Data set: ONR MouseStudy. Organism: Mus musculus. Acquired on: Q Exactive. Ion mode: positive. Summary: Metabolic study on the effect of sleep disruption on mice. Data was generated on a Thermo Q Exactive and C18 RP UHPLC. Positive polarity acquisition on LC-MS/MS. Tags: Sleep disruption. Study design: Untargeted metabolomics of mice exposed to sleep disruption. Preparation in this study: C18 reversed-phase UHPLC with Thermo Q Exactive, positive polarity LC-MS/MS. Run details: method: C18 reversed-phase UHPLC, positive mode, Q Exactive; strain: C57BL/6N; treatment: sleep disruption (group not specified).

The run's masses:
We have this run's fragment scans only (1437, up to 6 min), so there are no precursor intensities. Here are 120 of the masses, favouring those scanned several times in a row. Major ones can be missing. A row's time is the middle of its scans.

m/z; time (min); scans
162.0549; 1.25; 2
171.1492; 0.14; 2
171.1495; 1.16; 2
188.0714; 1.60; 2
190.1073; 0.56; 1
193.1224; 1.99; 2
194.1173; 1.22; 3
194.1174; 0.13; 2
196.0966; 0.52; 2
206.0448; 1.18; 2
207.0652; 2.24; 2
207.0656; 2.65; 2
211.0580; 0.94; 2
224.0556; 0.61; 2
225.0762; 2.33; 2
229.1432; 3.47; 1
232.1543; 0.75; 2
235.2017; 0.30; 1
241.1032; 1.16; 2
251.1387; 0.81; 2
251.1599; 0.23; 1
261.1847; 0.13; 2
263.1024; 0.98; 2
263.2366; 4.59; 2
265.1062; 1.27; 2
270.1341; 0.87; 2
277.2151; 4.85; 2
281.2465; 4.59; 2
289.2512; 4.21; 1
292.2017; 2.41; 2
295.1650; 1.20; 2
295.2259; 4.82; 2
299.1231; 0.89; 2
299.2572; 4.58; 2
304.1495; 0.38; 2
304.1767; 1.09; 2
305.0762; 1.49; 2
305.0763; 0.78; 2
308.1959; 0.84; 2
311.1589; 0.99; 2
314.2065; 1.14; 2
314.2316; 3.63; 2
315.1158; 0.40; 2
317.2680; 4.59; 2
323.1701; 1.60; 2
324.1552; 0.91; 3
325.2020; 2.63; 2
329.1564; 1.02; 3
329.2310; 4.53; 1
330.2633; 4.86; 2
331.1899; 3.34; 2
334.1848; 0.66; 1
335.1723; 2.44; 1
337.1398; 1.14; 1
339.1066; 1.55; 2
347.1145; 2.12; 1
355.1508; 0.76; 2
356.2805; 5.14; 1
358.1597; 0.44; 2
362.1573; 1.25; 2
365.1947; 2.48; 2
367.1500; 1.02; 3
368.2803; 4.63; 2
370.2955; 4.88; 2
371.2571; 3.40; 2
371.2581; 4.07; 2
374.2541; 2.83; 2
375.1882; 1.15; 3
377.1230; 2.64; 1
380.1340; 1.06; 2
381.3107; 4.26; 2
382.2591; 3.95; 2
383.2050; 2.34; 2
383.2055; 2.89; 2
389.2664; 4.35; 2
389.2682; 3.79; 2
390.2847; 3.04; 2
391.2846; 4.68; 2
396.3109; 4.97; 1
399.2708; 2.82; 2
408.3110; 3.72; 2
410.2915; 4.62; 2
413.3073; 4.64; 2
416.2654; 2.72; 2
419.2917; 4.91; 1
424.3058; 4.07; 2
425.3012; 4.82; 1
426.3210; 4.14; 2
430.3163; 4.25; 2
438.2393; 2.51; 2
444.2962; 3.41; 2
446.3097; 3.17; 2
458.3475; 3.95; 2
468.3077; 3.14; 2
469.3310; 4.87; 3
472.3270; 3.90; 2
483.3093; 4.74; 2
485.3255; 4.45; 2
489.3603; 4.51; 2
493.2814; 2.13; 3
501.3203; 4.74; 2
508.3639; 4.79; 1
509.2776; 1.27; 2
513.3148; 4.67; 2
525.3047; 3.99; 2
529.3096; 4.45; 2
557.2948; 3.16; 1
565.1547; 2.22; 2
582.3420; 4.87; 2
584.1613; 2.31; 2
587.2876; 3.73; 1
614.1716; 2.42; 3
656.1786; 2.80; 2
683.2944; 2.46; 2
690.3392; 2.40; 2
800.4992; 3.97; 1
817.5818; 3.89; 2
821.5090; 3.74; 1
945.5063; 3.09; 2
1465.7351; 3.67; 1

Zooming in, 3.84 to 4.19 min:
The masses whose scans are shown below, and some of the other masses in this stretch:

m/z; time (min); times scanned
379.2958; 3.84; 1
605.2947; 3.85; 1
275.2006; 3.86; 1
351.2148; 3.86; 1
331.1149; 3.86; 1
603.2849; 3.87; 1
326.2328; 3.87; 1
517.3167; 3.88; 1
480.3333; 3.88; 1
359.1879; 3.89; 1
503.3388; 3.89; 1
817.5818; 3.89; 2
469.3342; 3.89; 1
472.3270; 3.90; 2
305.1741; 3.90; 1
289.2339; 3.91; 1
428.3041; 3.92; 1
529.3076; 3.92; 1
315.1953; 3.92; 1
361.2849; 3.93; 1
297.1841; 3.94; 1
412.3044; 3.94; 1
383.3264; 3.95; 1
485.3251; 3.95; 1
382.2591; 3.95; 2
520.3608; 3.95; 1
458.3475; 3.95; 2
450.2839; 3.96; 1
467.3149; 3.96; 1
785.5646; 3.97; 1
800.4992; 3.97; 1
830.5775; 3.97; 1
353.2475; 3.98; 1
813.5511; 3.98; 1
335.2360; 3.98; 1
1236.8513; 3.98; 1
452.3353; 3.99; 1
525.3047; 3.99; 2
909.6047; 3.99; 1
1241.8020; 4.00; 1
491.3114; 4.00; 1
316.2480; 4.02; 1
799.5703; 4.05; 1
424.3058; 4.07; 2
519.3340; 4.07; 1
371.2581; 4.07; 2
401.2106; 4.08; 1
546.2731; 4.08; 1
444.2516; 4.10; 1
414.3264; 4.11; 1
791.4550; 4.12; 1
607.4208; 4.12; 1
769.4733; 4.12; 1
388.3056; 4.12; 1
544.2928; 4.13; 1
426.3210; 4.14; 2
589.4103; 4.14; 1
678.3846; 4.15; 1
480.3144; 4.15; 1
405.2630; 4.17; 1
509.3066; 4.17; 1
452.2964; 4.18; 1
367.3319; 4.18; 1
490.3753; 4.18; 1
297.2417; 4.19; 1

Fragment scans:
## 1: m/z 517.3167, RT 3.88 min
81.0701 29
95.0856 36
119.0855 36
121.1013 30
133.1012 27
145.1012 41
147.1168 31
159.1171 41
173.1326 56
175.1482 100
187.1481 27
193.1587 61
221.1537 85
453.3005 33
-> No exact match. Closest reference: ilexgeninA, CC1CCC2(C(=O)O)CCC3(C)C(=CCC4C5(C)CCC(O)C(C)(C(=O)O)C5CCC43C)C2C1(C)O ([M+H]+ 503.3367), shifted by +13.9793 (+O -H2). 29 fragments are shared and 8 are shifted. Formula C30H44O7, [M+H]+. Probably CH2 oxidized to a carbonyl; the site is not known. The scaffold is a hypothesis.
Peaks: 81.0701 C6H9+; 95.0856 C7H11+; 119.0855 C9H11+; 133.1012 C10H13+; 145.1012 C11H13+; 147.1168 C11H15+; 159.1171 C12H15+; 173.1326 C13H17+; 175.1482 C13H19+; 187.1481 C14H19+; 193.1587 C13H21O+; 221.1537 C14H21O2+; 453.3005 C29H41O4+ (CH2O2 + H2O lost)

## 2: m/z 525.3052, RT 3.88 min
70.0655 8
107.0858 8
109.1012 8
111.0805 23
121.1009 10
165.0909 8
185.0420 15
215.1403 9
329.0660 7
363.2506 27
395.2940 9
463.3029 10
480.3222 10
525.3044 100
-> Neutral losses: C6H10O5 to 363.2506. Fragments with one fitting formula: 109.1012 C8H13+, 107.0858 C8H11+, 70.0655 C4H8N+. Often a marker: 70.0655 (proline immonium); isomers are possible.

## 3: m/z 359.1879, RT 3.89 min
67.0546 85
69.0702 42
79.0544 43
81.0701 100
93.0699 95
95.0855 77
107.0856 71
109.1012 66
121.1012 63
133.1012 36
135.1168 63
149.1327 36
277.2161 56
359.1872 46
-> Formula candidates: C18H31O5S+, score 0.22. Fragments with one fitting formula: 149.1327 C11H17+, 135.1168 C10H15+, 133.1012 C10H13+, 109.1012 C8H13+, 107.0856 C8H11+, 95.0855 C7H11+, 93.0699 C7H9+, 81.0701 C6H9+, 79.0544 C6H7+, 69.0702 C5H9+, 67.0546 C5H7+.

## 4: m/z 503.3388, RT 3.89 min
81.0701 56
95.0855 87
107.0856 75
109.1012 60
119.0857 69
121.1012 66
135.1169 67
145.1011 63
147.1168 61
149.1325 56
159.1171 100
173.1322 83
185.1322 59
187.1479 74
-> Likely formula C30H46O6 ([M+H]+, ion C30H47O6+).
Peaks: 81.0701 C6H9+; 95.0855 C7H11+; 107.0856 C8H11+; 109.1012 C8H13+; 119.0857 C9H11+; 135.1169 C10H15+; 145.1011 C11H13+; 147.1168 C11H15+; 149.1325 C11H17+; 159.1171 C12H15+; 173.1322 C13H17+; 185.1322 C14H17+; 187.1479 C14H19+

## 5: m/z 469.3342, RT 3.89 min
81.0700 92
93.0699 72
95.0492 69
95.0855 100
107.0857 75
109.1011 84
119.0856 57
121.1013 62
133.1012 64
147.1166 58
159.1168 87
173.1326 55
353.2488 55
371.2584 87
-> Fragments with one fitting formula: 173.1326 C13H17+, 159.1168 C12H15+, 147.1166 C11H15+, 133.1012 C10H13+, 119.0856 C9H11+, 109.1011 C8H13+, 107.0857 C8H11+, 95.0855 C7H11+, 93.0699 C7H9+, 81.0700 C6H9+.

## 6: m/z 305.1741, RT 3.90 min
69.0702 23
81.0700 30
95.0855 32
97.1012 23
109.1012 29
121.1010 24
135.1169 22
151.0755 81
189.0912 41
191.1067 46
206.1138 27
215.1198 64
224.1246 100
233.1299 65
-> Composition C18H25O4+; not identified further. A better scan would help confirm this.
Peaks: 69.0702 C5H9+; 81.0700 C6H9+; 95.0855 C7H11+; 97.1012 C7H13+; 109.1012 C8H13+; 135.1169 C10H15+; 151.0755 C9H11O2+; 189.0912 C12H13O2+; 191.1067 C12H15O2+

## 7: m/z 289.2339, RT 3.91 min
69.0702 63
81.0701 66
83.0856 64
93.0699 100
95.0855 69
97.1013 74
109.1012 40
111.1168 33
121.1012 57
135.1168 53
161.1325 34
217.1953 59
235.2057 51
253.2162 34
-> Fragments with one fitting formula: 83.0856 C6H11+, 81.0701 C6H9+, 69.0702 C5H9+.

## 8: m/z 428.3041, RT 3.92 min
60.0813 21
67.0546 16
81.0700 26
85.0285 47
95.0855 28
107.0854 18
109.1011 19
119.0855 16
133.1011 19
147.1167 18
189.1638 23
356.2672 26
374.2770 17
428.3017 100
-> Fragments with one fitting formula: 147.1167 C11H15+, 133.1011 C10H13+, 119.0855 C9H11+, 109.1011 C8H13+, 107.0854 C8H11+, 95.0855 C7H11+, 85.0285 C4H5O2+, 81.0700 C6H9+, 67.0546 C5H7+, 60.0813 C3H10N+. Often a marker: 85.0285 (the acylcarnitine marker); isomers are possible.

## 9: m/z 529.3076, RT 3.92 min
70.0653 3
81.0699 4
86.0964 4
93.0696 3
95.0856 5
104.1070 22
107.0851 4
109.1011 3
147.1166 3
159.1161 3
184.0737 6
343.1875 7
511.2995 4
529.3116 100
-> Neutral losses: H2O to 511.2995. Fragments with one fitting formula: 159.1161 C12H15+, 147.1166 C11H15+, 109.1011 C8H13+, 107.0851 C8H11+, 104.1070 C5H14NO+, 95.0856 C7H11+, 93.0696 C7H9+, 86.0964 C5H12N+, 81.0699 C6H9+, 70.0653 C4H8N+. Often a marker: 104.1070 (choline); isomers are possible.

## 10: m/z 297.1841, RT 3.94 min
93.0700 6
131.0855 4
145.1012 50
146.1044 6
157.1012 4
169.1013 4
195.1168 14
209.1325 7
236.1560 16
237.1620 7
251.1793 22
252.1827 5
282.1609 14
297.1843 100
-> Composition C20H25O2+; not identified further.
Peaks: 93.0700 C7H9+; 131.0855 C10H11+; 145.1012 C11H13+; 157.1012 C12H13+; 169.1013 C13H13+; 195.1168 C15H15+; 209.1325 C16H17+ (C4H8O2 lost); 236.1560 C18H20+•; 251.1793 C19H23+ (CH2O2 lost); 282.1609 C19H22O2+•; 297.1843 precursor

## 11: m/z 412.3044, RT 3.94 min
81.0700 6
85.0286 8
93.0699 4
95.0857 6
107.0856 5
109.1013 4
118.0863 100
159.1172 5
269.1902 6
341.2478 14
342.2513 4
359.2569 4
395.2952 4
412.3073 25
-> Composition C23H42NO5+; not identified further. A better scan would help confirm this.
Peaks: 81.0700 C6H9+; 85.0286 C4H5O2+; 95.0857 C7H11+; 107.0856 C8H11+; 109.1013 C8H13+; 159.1172 C12H15+; 341.2478 C23H33O2+; 359.2569 C23H35O3+ (2 H2O + NH3 lost); 412.3073 precursor

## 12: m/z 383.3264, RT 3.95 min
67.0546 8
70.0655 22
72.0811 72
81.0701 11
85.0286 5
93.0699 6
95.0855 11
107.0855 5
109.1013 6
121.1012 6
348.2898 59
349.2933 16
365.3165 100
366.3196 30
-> Likely formula C22H42N2O3 ([M+H]+, ion C22H43N2O3+).
Peaks: 67.0546 C5H7+; 70.0655 C4H8N+; 72.0811 C4H10N+; 81.0701 C6H9+; 85.0286 C4H5O2+; 93.0699 C7H9+; 95.0855 C7H11+; 107.0855 C8H11+; 109.1013 C8H13+; 348.2898 C22H38NO2+ (H2O + NH3 lost); 365.3165 C22H41N2O2+ (H2O lost)

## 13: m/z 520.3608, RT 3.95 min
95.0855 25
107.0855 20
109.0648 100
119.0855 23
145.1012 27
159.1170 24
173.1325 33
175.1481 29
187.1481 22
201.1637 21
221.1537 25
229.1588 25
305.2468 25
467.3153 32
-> Likely formula C30H46O6 ([M+NH4]+, ion C30H50NO6+).
Peaks: 95.0855 C7H11+; 107.0855 C8H11+; 109.0648 C7H9O+; 119.0855 C9H11+; 145.1012 C11H13+; 159.1170 C12H15+; 173.1325 C13H17+; 175.1481 C13H19+; 187.1481 C14H19+; 201.1637 C15H21+; 221.1537 C14H21O2+; 229.1588 C16H21O+; 305.2468 C20H33O2+; 467.3153 C30H43O4+ (2 H2O + NH3 lost)

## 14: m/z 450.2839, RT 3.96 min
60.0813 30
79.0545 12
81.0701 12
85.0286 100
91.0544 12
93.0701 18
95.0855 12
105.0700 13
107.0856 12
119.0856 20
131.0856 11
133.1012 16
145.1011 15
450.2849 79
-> Tentatively the lipid CAR 18:5;O2 (C25H39NO6, [M+H]+).
Peaks: 60.0813 C3H10N+; 79.0545 C6H7+; 81.0701 C6H9+; 85.0286 C4H5O2+; 91.0544 C7H7+; 93.0701 C7H9+; 95.0855 C7H11+; 105.0700 C8H9+; 107.0856 C8H11+; 119.0856 C9H11+; 131.0856 C10H11+; 133.1012 C10H13+; 145.1011 C11H13+; 450.2849 precursor

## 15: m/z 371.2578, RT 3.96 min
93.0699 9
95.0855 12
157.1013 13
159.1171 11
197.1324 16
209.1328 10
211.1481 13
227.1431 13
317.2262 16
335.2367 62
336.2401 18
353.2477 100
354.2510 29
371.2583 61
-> Composition C24H35O3+; not identified further. Likely class: Steroids and steroid derivatives.
Peaks: 93.0699 C7H9+; 95.0855 C7H11+; 157.1013 C12H13+; 159.1171 C12H15+; 197.1324 C15H17+; 209.1328 C16H17+; 211.1481 C16H19+; 227.1431 C16H19O+; 317.2262 C24H29+ (3 H2O lost); 335.2367 C24H31O+ (2 H2O lost); 353.2477 C24H33O2+ (H2O lost); 371.2583 precursor

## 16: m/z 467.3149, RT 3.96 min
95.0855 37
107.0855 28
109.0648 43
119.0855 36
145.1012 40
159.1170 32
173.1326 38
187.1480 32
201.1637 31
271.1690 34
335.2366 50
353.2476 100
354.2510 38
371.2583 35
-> Elutes with scan 13, and the two masses fit one molecule, C30H46O6, as [M+NH4]+ there and [M+H-2H2O]+ here. The ion is then C30H43O4+.
Peaks: 95.0855 C7H11+; 107.0855 C8H11+; 109.0648 C7H9O+; 119.0855 C9H11+; 145.1012 C11H13+; 159.1170 C12H15+; 173.1326 C13H17+; 187.1480 C14H19+; 201.1637 C15H21+; 271.1690 C18H23O2+; 335.2366 C24H31O+; 353.2476 C24H33O2+; 371.2583 C24H35O3+ (C6H8O lost)

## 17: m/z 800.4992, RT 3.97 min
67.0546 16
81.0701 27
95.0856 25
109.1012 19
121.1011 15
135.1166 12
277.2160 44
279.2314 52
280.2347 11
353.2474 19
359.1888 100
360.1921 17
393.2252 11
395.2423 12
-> Fragments with one fitting formula: 135.1166 C10H15+, 109.1012 C8H13+, 95.0856 C7H11+, 81.0701 C6H9+, 67.0546 C5H7+.

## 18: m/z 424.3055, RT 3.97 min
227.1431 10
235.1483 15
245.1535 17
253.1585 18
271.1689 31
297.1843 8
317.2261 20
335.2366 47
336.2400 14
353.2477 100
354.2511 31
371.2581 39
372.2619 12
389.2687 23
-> Tentatively 7-Ketodeoxycholic acid, CC(CCC(=O)O)C1CCC2C3C(=O)CC4CC(O)CCC4(C)C3CC(O)C12C (C24H38O5, [M+NH4]+).
Structure candidates for C24H38O5 [M+NH4]+, most likely first: 7-Ketodeoxycholic acid, CC(CCC(=O)O)C1CCC2C3C(=O)CC4CC(O)CCC4(C)C3CC(O)C12C, p=0.67; something else, p=0.33
Peaks: 227.1431 C16H19O+; 335.2366 C24H31O+; 353.2477 C24H33O2+; 371.2581 C24H35O3+ (2 H2O + NH3 lost); 389.2687 C24H37O4+ (H2O + NH3 lost)

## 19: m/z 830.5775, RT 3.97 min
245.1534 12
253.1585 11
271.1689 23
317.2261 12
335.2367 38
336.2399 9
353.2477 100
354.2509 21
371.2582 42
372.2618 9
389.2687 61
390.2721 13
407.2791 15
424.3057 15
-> Likely 3-Dehydrocholic acid, CC(CCC(=O)O)C1CCC2C3C(O)CC4CC(=O)CCC4(C)C3CC(O)C12C or a close isomer (C24H38O5, [2M+NH4]+). This ion alone may not settle the call.
Peaks: 245.1534 C16H21O2+; 253.1585 C18H21O+; 271.1689 C18H23O2+; 317.2261 C24H29+; 335.2367 C24H31O+; 353.2477 C24H33O2+; 371.2582 C24H35O3+; 389.2687 C24H37O4+; 407.2791 C24H39O5+; 424.3057 C24H42NO5+

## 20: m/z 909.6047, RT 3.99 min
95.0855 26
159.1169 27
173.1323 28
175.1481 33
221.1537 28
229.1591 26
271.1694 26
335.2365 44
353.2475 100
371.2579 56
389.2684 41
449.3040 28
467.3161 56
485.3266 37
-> Fragments with one fitting formula: 173.1323 C13H17+, 159.1169 C12H15+, 95.0855 C7H11+.

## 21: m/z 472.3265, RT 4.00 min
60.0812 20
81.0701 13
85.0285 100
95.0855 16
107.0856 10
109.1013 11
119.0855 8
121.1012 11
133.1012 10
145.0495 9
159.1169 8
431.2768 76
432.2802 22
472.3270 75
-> Tentatively the lipid CAR 18:2;O3 (C25H45NO7, [M+H]+).
Peaks: 60.0812 C3H10N+; 81.0701 C6H9+; 85.0285 C4H5O2+; 95.0855 C7H11+; 107.0856 C8H11+; 109.1013 C8H13+; 119.0855 C9H11+; 133.1012 C10H13+; 145.0495 C6H9O4+; 159.1169 C12H15+; 472.3270 precursor

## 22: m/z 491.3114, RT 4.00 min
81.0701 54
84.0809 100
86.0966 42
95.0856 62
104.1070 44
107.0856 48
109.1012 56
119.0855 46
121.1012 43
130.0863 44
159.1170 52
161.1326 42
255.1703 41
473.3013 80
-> Formula candidates: C27H43N2O6+, score 0.80. Under C27H43N2O6+: fragments: 473.3013 C27H41N2O5+, 255.1703 C13H23N2O3+, 161.1326 C12H17+, 159.1170 C12H15+, 130.0863 C6H12NO2+, 119.0855 C9H11+, 109.1012 C8H13+, 107.0856 C8H11+, 104.1070 C5H14NO+, 95.0856 C7H11+, 86.0966 C5H12N+, 84.0809 C5H10N+, 81.0701 C6H9+. Neutral losses: H2O to 473.3013.

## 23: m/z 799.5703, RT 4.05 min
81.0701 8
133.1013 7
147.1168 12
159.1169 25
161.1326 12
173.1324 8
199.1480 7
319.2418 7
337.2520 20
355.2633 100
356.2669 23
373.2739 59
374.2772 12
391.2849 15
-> Tentative composition C48H79O9+. This ion alone may not settle the call.
Peaks: 81.0701 C6H9+; 133.1013 C10H13+; 147.1168 C11H15+; 159.1169 C12H15+; 161.1326 C12H17+; 173.1324 C13H17+; 199.1480 C15H19+; 319.2418 C24H31+; 337.2520 C24H33O+; 355.2633 C24H35O2+; 373.2739 C24H37O3+; 391.2849 C24H39O4+

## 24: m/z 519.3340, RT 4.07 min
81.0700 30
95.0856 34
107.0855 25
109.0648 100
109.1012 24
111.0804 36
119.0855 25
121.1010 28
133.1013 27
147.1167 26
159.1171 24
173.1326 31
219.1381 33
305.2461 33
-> Likely formula C30H46O7 ([M+H]+, ion C30H47O7+).
Peaks: 81.0700 C6H9+; 95.0856 C7H11+; 107.0855 C8H11+; 109.0648 C7H9O+; 109.1012 C8H13+; 111.0804 C7H11O+; 119.0855 C9H11+; 133.1013 C10H13+; 147.1167 C11H15+; 159.1171 C12H15+; 173.1326 C13H17+; 219.1381 C14H19O2+; 305.2461 C20H33O2+

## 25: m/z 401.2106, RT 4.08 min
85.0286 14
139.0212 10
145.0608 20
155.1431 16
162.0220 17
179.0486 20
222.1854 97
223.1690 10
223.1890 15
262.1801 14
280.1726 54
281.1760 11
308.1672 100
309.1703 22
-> Likely formula C19H32N2O5S ([M+H]+, ion C19H33N2O5S+).
Peaks: 85.0286 C4H5O2+; 139.0212 C7H7OS+; 145.0608 C5H9N2O3+; 155.1431 C10H19O+; 162.0220 C5H8NO3S+; 222.1854 C14H24NO+; 223.1690 C14H23O2+; 262.1801 C16H24NO2+; 280.1726 C16H26NOS+; 308.1672 C17H26NO2S+ (C2H7NO3 lost)

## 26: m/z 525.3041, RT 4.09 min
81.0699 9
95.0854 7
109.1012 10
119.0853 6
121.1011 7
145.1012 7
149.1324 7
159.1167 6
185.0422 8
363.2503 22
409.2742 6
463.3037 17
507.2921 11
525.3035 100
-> Tentative composition C26H46NaO9+. A better scan would help confirm this.
Peaks: 81.0699 C6H9+; 95.0854 C7H11+; 109.1012 C8H13+; 119.0853 C9H11+; 145.1012 C11H13+; 149.1324 C11H17+; 159.1167 C12H15+; 185.0422 C6H10NaO5+; 363.2503 C20H36NaO4+; 463.3037 C25H44NaO6+ (CH2O3 lost); 507.2921 C26H44NaO8+ (H2O lost); 525.3035 precursor

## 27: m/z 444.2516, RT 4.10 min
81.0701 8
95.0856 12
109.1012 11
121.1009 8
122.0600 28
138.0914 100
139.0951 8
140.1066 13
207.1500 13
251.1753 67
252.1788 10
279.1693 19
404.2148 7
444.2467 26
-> Formula candidates: C21H38N3O5S+, score 0.17. Fragments with one fitting formula: 109.1012 C8H13+, 95.0856 C7H11+, 81.0701 C6H9+.

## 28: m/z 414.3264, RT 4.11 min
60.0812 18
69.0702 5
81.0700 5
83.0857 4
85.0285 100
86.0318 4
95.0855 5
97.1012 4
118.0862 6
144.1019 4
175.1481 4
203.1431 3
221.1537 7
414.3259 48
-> Fragments with one fitting formula: 118.0862 C5H12NO2+, 85.0285 C4H5O2+, 69.0702 C5H9+, 60.0812 C3H10N+. Often a marker: 85.0285 (the acylcarnitine marker); isomers are possible.

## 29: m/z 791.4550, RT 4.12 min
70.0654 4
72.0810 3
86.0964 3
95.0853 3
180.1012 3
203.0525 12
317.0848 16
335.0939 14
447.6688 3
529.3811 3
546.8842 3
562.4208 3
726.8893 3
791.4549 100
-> Fragments with one fitting formula: 95.0853 C7H11+, 86.0964 C5H12N+, 72.0810 C4H10N+, 70.0654 C4H8N+. Often a marker: 86.0964 (leucine or isoleucine immonium), 70.0654 (proline immonium); isomers are possible.

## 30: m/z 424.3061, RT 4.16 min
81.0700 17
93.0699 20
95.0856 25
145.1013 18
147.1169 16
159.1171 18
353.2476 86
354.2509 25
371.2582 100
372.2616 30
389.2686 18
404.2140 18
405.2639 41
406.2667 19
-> Likely 3-alpha-7-beta-12-keto, CC(CCC(=O)O)C1CCC2C3C(O)CC4CC(O)CCC4(C)C3CC(=O)C12C or a close isomer (C24H38O5, [M+NH4]+).
Structure candidates for C24H38O5 [M+NH4]+, most likely first: 3-alpha-7-beta-12-keto, CC(CCC(=O)O)C1CCC2C3C(O)CC4CC(O)CCC4(C)C3CC(=O)C12C, p=0.33; CC(CCC(=O)O)C1CCC2C3C(O)CC4CC(O)CCC4(C)C3C(=O)CC12C, p=0.04; CC(CCC(=O)O)C1CCC2C3CCC4CC(O)CC(=O)C4(C)C3CC(O)C12C, p=0.04; CC(CCC(=O)O)C1CCC2C3OC(=O)CC4CC(O)CCC4(C)C3CCC12C, p=0.04; CC(CCC(=O)O)C1CCC2C3CCC4CC(O)CCC4(C)C3CC(=O)OC12C, p=0.04; something else, p=0.51
Peaks: 81.0700 C6H9+; 93.0699 C7H9+; 95.0856 C7H11+; 145.1013 C11H13+; 147.1169 C11H15+; 159.1171 C12H15+; 353.2476 C24H33O2+; 371.2582 C24H35O3+ (2 H2O + NH3 lost); 389.2686 C24H37O4+ (H2O + NH3 lost)

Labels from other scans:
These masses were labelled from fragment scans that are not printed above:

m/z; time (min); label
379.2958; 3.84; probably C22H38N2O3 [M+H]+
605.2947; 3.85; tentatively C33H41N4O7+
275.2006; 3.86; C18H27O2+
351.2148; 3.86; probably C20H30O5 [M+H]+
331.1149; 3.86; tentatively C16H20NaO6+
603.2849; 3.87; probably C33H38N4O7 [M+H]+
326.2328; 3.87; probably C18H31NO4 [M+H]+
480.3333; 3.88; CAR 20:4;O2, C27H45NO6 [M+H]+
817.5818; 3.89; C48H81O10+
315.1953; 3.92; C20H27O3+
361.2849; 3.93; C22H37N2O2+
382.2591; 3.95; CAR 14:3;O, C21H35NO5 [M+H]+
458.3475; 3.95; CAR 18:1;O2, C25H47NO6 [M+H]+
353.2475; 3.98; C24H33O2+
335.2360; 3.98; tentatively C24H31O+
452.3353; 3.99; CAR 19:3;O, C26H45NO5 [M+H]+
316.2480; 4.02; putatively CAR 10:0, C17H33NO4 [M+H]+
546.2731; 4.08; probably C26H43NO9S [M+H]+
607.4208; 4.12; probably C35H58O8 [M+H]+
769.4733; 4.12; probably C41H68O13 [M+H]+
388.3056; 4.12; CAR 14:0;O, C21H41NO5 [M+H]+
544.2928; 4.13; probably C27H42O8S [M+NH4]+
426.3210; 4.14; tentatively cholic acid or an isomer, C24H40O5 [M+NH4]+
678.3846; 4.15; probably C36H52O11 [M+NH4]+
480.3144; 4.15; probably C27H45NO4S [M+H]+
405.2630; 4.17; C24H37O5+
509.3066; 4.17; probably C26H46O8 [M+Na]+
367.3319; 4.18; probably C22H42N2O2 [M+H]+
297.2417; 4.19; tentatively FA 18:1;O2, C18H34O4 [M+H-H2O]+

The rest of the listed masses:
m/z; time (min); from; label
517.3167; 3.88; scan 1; probably C30H44O7 [M+H]+
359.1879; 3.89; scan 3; unknown
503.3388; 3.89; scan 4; probably C30H46O6 [M+H]+
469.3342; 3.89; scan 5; unknown
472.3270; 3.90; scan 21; tentatively CAR 18:2;O3, C25H45NO7 [M+H]+
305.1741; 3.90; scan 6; probably C18H25O4+
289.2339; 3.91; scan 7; unknown
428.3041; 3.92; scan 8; unknown
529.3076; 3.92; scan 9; unknown
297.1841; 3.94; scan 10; C20H25O2+
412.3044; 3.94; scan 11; probably C23H42NO5+
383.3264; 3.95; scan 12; probably C22H42N2O3 [M+H]+
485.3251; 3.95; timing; probably [M+H-H2O]+ of the molecule that gives 520.3608 (C30H46O6)
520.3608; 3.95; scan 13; probably C30H46O6 [M+NH4]+
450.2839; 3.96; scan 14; tentatively CAR 18:5;O2, C25H39NO6 [M+H]+
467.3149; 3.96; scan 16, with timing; probably [M+H-2H2O]+ of the molecule that gives 520.3608 (C30H46O6)
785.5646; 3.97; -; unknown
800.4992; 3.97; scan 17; unknown
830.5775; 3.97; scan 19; likely 3-Dehydrocholic acid or an isomer, C24H38O5 [2M+NH4]+
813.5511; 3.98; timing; probably [2M+H]+ of the molecule that gives 830.5775 (likely 3-Dehydrocholic acid or an isomer)
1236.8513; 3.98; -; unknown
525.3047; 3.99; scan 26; tentatively C26H46NaO9+
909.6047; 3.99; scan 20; unknown
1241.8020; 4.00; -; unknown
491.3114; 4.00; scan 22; unknown
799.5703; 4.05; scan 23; tentatively C48H79O9+
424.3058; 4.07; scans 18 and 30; likely 3-alpha-7-beta-12-keto or an isomer, C24H38O5 [M+NH4]+
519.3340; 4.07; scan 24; probably C30H46O7 [M+H]+
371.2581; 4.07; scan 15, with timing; probably [M+H-2H2O]+ of the molecule that gives 424.3058 (likely 3-alpha-7-beta-12-keto or an isomer)
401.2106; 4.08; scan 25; probably C19H32N2O5S [M+H]+
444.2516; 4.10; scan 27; unknown
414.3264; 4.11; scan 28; unknown
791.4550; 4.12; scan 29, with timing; probably [M+Na]+ of the molecule that gives 769.4733 (C41H68O13)
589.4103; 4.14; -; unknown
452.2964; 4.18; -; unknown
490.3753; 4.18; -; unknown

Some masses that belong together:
- At 3.95 min, 3 masses probably come from one molecule, C30H46O6: 520.3608 [M+NH4]+, 485.3251 [M+H-H2O]+ and 467.3149 [M+H-2H2O]+.
- At 3.97 min, 2 masses probably come from one molecule, likely 3-Dehydrocholic acid or an isomer (C24H38O5): 830.5775 [2M+NH4]+ and 813.5511 [2M+H]+.
- At 4.07 min, 2 masses probably come from one molecule, likely 3-alpha-7-beta-12-keto or an isomer (C24H38O5): 424.3058 [M+NH4]+ and 371.2581 [M+H-2H2O]+.
- At 4.12 min, 2 masses probably come from one molecule, C41H68O13: 769.4733 [M+H]+ and 791.4550 [M+Na]+.